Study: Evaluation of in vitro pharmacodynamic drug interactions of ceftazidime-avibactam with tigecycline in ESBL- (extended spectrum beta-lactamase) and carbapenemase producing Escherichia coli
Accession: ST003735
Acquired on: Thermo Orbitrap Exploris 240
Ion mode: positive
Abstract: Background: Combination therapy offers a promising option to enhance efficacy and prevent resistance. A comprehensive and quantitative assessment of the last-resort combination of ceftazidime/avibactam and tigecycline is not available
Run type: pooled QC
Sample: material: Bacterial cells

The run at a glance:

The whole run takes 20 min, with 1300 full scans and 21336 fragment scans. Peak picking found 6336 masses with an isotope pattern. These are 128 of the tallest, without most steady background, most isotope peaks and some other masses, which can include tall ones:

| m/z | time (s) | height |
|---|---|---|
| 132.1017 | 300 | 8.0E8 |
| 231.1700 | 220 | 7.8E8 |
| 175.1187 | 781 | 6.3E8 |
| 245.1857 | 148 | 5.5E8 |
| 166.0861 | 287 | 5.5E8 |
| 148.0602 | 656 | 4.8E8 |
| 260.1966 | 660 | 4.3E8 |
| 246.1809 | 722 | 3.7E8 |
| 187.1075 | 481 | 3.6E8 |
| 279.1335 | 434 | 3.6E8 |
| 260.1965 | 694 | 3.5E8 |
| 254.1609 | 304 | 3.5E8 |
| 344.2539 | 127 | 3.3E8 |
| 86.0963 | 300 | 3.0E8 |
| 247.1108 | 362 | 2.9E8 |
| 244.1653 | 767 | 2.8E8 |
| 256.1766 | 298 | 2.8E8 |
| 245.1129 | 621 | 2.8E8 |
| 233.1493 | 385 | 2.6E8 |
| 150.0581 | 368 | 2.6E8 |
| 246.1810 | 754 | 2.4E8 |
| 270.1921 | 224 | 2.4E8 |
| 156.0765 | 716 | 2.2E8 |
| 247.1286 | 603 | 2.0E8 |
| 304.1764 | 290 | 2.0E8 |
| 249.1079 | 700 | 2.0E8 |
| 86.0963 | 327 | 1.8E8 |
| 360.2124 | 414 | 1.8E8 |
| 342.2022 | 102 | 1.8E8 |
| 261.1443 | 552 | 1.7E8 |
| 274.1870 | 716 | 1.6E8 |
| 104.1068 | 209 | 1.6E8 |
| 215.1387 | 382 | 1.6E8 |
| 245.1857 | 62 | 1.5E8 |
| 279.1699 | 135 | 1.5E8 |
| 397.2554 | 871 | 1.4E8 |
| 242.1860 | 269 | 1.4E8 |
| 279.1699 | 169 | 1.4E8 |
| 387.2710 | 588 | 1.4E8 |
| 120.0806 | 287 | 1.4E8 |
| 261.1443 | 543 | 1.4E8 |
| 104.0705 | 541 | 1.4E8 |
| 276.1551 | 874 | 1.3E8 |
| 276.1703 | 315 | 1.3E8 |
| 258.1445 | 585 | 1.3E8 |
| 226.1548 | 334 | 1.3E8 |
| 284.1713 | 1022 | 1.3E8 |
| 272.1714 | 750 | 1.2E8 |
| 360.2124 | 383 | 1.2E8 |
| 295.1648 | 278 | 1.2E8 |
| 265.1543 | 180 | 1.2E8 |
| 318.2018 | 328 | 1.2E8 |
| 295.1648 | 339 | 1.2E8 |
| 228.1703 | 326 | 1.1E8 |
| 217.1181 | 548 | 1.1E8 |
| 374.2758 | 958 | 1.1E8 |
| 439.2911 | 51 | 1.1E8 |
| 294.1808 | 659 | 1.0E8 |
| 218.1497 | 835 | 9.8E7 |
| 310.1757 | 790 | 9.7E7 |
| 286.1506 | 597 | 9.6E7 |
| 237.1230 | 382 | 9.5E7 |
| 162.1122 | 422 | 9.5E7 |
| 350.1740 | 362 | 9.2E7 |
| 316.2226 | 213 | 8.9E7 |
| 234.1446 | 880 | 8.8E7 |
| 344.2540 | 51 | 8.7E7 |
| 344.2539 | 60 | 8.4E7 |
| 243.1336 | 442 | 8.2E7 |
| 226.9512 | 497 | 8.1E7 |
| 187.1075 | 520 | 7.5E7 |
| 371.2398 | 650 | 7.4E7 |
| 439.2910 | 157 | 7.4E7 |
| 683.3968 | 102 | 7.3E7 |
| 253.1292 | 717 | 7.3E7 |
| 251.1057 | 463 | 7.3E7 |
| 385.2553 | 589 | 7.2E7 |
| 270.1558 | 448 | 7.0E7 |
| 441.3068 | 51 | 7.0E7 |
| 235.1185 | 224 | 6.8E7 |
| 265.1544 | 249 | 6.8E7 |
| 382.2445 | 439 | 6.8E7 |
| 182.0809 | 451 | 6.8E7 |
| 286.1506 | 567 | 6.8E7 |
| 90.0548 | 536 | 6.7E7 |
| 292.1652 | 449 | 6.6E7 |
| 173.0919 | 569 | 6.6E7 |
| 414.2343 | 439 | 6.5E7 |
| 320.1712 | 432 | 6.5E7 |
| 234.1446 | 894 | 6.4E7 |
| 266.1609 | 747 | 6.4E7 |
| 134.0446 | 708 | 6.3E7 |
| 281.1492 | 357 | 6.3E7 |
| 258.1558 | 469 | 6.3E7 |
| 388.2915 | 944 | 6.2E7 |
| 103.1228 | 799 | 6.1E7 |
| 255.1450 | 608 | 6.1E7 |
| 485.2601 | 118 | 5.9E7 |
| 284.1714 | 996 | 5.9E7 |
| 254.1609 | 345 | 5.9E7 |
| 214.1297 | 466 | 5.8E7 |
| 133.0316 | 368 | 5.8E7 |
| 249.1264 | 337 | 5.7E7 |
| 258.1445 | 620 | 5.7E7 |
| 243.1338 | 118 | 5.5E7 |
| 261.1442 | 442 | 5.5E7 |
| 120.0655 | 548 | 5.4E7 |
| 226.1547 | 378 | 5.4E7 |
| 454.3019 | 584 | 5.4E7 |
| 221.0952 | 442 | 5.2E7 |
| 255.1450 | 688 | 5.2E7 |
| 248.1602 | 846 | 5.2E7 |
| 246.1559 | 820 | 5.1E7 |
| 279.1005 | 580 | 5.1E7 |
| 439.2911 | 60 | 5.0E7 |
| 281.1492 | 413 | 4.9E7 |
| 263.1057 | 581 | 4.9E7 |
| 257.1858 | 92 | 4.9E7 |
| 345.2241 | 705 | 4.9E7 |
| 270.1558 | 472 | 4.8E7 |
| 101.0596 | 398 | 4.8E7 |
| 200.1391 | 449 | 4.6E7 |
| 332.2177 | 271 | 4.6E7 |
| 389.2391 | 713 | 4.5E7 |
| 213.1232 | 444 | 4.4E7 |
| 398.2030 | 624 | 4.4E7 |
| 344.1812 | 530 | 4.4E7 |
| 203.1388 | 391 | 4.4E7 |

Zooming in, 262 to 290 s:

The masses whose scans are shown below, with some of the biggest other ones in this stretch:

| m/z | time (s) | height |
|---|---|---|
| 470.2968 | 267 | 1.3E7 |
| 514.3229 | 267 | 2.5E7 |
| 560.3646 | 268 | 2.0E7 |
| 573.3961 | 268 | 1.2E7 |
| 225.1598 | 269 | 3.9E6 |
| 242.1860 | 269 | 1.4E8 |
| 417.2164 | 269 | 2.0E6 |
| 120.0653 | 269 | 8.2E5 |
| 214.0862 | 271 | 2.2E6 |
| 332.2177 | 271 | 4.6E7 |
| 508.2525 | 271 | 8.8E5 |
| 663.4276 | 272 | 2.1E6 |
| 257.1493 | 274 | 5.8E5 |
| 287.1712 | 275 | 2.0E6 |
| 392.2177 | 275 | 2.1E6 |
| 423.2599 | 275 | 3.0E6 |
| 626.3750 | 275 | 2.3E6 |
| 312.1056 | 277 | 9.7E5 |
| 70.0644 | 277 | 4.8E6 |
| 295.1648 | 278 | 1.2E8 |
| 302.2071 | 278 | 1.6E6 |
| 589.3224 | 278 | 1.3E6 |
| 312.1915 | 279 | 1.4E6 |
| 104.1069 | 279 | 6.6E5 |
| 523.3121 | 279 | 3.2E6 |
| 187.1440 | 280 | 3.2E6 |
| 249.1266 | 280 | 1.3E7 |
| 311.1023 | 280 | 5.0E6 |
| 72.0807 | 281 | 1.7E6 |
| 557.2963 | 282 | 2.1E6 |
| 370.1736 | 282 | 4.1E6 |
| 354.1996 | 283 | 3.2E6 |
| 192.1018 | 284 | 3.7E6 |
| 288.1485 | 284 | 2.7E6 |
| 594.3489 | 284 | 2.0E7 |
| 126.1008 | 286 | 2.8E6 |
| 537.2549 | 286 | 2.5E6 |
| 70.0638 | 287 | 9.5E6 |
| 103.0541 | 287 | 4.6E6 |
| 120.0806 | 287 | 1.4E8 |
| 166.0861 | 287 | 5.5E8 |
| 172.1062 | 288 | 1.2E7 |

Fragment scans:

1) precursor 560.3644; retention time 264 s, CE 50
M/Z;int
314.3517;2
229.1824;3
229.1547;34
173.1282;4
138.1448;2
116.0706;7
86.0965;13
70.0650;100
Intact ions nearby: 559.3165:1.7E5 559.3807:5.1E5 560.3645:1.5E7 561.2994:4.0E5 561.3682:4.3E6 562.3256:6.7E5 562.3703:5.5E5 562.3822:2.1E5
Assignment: By mass alone: 116.0706 C5H10NO2+, 86.0965 C5H12N+, 70.0650 C4H8N+.

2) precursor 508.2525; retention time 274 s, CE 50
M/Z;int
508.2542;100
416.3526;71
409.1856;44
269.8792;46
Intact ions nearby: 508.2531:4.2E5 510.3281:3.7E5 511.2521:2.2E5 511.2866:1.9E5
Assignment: Composition C22H39KN5O6+; not identified further. This ion alone may not settle the call.

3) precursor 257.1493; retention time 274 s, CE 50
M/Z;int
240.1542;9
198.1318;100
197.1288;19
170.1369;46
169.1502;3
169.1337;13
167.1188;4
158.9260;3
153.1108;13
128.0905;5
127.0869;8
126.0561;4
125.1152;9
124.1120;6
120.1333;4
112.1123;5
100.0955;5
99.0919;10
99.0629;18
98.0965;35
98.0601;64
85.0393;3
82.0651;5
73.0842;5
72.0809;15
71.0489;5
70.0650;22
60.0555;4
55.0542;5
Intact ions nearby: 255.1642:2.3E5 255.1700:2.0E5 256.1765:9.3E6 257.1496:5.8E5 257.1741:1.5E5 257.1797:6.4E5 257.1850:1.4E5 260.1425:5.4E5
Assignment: Composition C12H21N2O4+; not identified further. This scan alone may not settle the call. The spectrum may be mixed.

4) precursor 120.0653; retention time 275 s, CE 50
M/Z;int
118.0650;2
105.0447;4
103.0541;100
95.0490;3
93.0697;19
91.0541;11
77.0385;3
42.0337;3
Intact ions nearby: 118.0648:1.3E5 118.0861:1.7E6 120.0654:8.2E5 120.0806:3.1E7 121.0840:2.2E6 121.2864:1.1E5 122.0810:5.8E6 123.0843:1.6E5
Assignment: Composition C4H10NO3+; not identified further. This scan alone may not settle the call. The spectrum may be mixed.

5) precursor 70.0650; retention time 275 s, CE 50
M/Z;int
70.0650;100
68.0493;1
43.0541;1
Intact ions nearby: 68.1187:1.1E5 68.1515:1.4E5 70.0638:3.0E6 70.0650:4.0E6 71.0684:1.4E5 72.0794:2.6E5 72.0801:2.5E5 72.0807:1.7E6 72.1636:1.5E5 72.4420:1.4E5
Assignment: Composition C4H8N+; not identified further.
Assigned peaks:
  m/z 43.0541 C3H7+ (HCN lost)
  m/z 70.0650 precursor

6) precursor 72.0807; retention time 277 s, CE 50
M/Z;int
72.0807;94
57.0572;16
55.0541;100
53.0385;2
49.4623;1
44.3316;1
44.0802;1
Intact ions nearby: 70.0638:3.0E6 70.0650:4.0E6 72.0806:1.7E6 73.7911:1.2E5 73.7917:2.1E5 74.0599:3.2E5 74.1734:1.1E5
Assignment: Composition C4H10N+; not identified further. May be an in-source fragment.
Assigned peaks:
  m/z 55.0541 C4H7+ (NH3 lost)
  m/z 72.0807 precursor

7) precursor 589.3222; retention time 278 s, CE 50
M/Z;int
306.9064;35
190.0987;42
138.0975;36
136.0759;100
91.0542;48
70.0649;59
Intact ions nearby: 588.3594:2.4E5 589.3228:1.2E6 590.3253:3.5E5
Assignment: [2M+H]+ of C15H22N2O4; probably H-Tyr-Leu-OH, CC(C)CC(NC(=O)C(N)Cc1ccc(O)cc1)C(=O)O or a near isomer. This ion alone may not settle the call.
Assigned peaks:
  m/z 70.0649 C4H8N+
  m/z 91.0542 C7H7+
  m/z 136.0759 C8H10NO+
  m/z 190.0987 C12H14O2+•

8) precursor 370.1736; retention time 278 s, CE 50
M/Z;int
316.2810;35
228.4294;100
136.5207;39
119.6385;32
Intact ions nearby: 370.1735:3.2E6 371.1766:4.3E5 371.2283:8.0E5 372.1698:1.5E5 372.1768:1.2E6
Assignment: Composition C15H29KN3O5+; not identified further. This ion alone may not settle the call. Much of the strong signal is not assigned to this ion.

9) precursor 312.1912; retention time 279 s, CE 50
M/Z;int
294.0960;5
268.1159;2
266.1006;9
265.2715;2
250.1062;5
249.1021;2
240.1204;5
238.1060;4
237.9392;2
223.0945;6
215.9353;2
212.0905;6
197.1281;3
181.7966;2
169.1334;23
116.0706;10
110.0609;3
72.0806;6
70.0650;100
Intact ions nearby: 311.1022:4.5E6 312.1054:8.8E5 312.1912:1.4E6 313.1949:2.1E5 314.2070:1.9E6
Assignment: Tentatively Pro-Val-Pro, CC(C)C(NC(=O)C1CCCN1)C(=O)N1CCCC1C(=O)O or a related isomer (C15H25N3O4, [M+H]+). Likely class: Carboxylic acids and derivatives.
Assigned peaks:
  m/z 70.0650 C4H8N+
  m/z 72.0806 C4H10N+
  m/z 116.0706 C5H10NO2+ (C10H16N2O2 lost)
  m/z 169.1334 C9H17N2O+ (C6H9NO3 lost)

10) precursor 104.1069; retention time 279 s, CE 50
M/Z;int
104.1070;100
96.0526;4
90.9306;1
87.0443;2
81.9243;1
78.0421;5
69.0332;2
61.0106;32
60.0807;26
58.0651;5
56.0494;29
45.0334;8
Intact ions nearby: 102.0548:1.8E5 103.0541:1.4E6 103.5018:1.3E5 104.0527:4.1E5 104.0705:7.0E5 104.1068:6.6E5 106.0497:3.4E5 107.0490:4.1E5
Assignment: [M]+ of C5H14NO, probably Choline, C[N+](C)(C)CCO. The spectrum may be mixed.
Possible structures for C5H14NO [M]+ (probability):
  Choline, C[N+](C)(C)CCO, p=0.86
  something else, p=0.14
Assigned peaks:
  m/z 45.0334 C2H5O+ (C3H9N lost)
  m/z 56.0494 C3H6N+
  m/z 58.0651 C3H8N+ dimethyliminium
  m/z 60.0807 C3H10N+ protonated trimethylamine
  m/z 104.1070 precursor

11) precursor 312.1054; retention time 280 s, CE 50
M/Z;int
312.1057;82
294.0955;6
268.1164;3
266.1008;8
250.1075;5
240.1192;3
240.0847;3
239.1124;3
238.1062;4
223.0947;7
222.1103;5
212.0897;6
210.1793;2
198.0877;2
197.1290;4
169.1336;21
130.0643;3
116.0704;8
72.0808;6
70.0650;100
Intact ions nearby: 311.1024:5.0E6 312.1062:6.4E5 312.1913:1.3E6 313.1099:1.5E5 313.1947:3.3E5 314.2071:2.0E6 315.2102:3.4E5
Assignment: Ion C17H15N2O4+, likely [M+H]+ of C17H14N2O4; structure open. The selected precursor is its M+1 isotope peak. The spectrum may be mixed.

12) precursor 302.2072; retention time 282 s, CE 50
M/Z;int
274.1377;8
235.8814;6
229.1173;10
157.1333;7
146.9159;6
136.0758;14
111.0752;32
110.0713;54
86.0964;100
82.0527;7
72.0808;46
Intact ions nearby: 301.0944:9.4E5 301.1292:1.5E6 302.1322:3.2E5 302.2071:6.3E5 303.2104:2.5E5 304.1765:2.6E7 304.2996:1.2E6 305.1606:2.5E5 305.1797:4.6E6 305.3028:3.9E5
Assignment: By mass alone: 157.1333 C8H17N2O+, 136.0758 C8H10NO+, 110.0713 C5H8N3+, 86.0964 C5H12N+, 72.0808 C4H10N+.

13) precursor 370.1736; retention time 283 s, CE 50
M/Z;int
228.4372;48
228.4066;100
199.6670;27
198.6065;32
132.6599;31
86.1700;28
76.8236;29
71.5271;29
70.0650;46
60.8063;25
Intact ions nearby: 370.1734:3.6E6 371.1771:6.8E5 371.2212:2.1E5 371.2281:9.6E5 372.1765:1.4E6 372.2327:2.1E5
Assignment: Composition C15H29KN3O5+; not identified further. This ion alone may not settle the call. Much of the strong signal is not assigned to this ion.

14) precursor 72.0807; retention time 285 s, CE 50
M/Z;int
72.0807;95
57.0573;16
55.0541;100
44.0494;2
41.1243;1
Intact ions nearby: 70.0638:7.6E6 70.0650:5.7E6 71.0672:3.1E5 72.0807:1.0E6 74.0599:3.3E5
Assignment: Composition C4H10N+; not identified further. May be an in-source fragment.
Assigned peaks:
  m/z 55.0541 C4H7+ (NH3 lost)
  m/z 72.0807 precursor

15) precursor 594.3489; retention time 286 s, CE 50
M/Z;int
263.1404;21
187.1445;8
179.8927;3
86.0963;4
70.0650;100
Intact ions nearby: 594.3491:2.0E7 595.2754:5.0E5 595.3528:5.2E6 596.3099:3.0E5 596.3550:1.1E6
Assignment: Tentative composition C29H48N5O8+.
Assigned peaks:
  m/z 70.0650 C4H8N+
  m/z 187.1445 C9H19N2O2+

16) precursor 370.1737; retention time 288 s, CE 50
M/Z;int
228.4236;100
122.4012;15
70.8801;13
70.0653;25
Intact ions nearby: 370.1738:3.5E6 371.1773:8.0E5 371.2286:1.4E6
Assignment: Composition C15H29KN3O5+; not identified further. This ion alone may not settle the call. Much of the strong signal is not assigned to this ion.

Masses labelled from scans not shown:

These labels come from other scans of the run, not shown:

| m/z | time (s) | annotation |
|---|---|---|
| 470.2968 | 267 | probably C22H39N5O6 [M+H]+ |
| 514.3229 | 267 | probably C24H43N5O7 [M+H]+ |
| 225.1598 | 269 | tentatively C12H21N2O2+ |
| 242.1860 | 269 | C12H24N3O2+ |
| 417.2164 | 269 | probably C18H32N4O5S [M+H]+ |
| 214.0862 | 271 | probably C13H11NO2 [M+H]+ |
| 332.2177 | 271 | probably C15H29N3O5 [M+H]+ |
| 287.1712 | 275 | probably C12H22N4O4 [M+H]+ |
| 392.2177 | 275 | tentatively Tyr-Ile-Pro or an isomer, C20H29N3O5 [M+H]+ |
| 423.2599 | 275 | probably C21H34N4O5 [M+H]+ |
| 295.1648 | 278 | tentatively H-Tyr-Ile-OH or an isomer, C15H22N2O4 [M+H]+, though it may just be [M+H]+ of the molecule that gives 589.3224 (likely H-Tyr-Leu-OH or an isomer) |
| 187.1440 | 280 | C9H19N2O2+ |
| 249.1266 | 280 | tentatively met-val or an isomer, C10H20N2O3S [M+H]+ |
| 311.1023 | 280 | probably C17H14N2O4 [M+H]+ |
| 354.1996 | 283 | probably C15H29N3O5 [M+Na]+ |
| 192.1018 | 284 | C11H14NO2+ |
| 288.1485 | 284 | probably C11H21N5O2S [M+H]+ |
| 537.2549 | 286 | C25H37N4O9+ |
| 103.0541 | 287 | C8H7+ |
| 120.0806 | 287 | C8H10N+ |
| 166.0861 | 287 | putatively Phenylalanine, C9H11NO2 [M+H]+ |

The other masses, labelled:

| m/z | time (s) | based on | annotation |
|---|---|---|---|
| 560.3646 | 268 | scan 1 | unknown |
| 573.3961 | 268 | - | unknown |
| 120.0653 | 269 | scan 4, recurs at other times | probably C4H10NO3+ (the spectrum may be mixed) (perhaps background, or a peak's tail) |
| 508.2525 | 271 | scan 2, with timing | probably [M+K]+ of the molecule that gives 470.2968 (C22H39N5O6) |
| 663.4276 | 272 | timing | probably [2M+H]+ of the molecule that gives 332.2177 (C15H29N3O5) |
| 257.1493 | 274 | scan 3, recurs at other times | probably C12H21N2O4+ (the spectrum may be mixed) (perhaps background, or a peak's tail) |
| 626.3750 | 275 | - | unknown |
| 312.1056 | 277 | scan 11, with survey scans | probably an isotope peak of 311.1023 |
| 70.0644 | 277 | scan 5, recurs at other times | C4H8N+ (perhaps background, or a peak's tail) |
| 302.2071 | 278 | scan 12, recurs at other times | unknown (perhaps background, or a peak's tail) |
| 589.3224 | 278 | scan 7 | likely H-Tyr-Leu-OH or an isomer, C15H22N2O4 [2M+H]+ |
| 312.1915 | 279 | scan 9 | tentatively Pro-Val-Pro or an isomer, C15H25N3O4 [M+H]+ |
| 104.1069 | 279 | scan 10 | likely Choline, C5H14NO [M]+ (the spectrum may be mixed) |
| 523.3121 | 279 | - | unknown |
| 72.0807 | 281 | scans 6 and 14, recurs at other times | C4H10N+ (perhaps background, or a peak's tail) |
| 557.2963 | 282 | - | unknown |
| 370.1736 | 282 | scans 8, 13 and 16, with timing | probably [M+K]+ of the molecule that gives 354.1996 (C15H29N3O5) |
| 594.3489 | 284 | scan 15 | tentatively C29H48N5O8+ |
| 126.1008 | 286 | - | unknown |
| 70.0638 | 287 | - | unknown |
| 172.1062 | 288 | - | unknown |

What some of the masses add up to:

- At 267 s, 2 masses probably come from one molecule, C22H39N5O6: 470.2968 [M+H]+ and 508.2525 [M+K]+.
- At 271 s, 2 masses probably come from one molecule, C15H29N3O5: 332.2177 [M+H]+ and 663.4276 [2M+H]+.
- At 283 s, 2 masses probably come from one molecule, C15H29N3O5: 354.1996 [M+Na]+ and 370.1736 [M+K]+.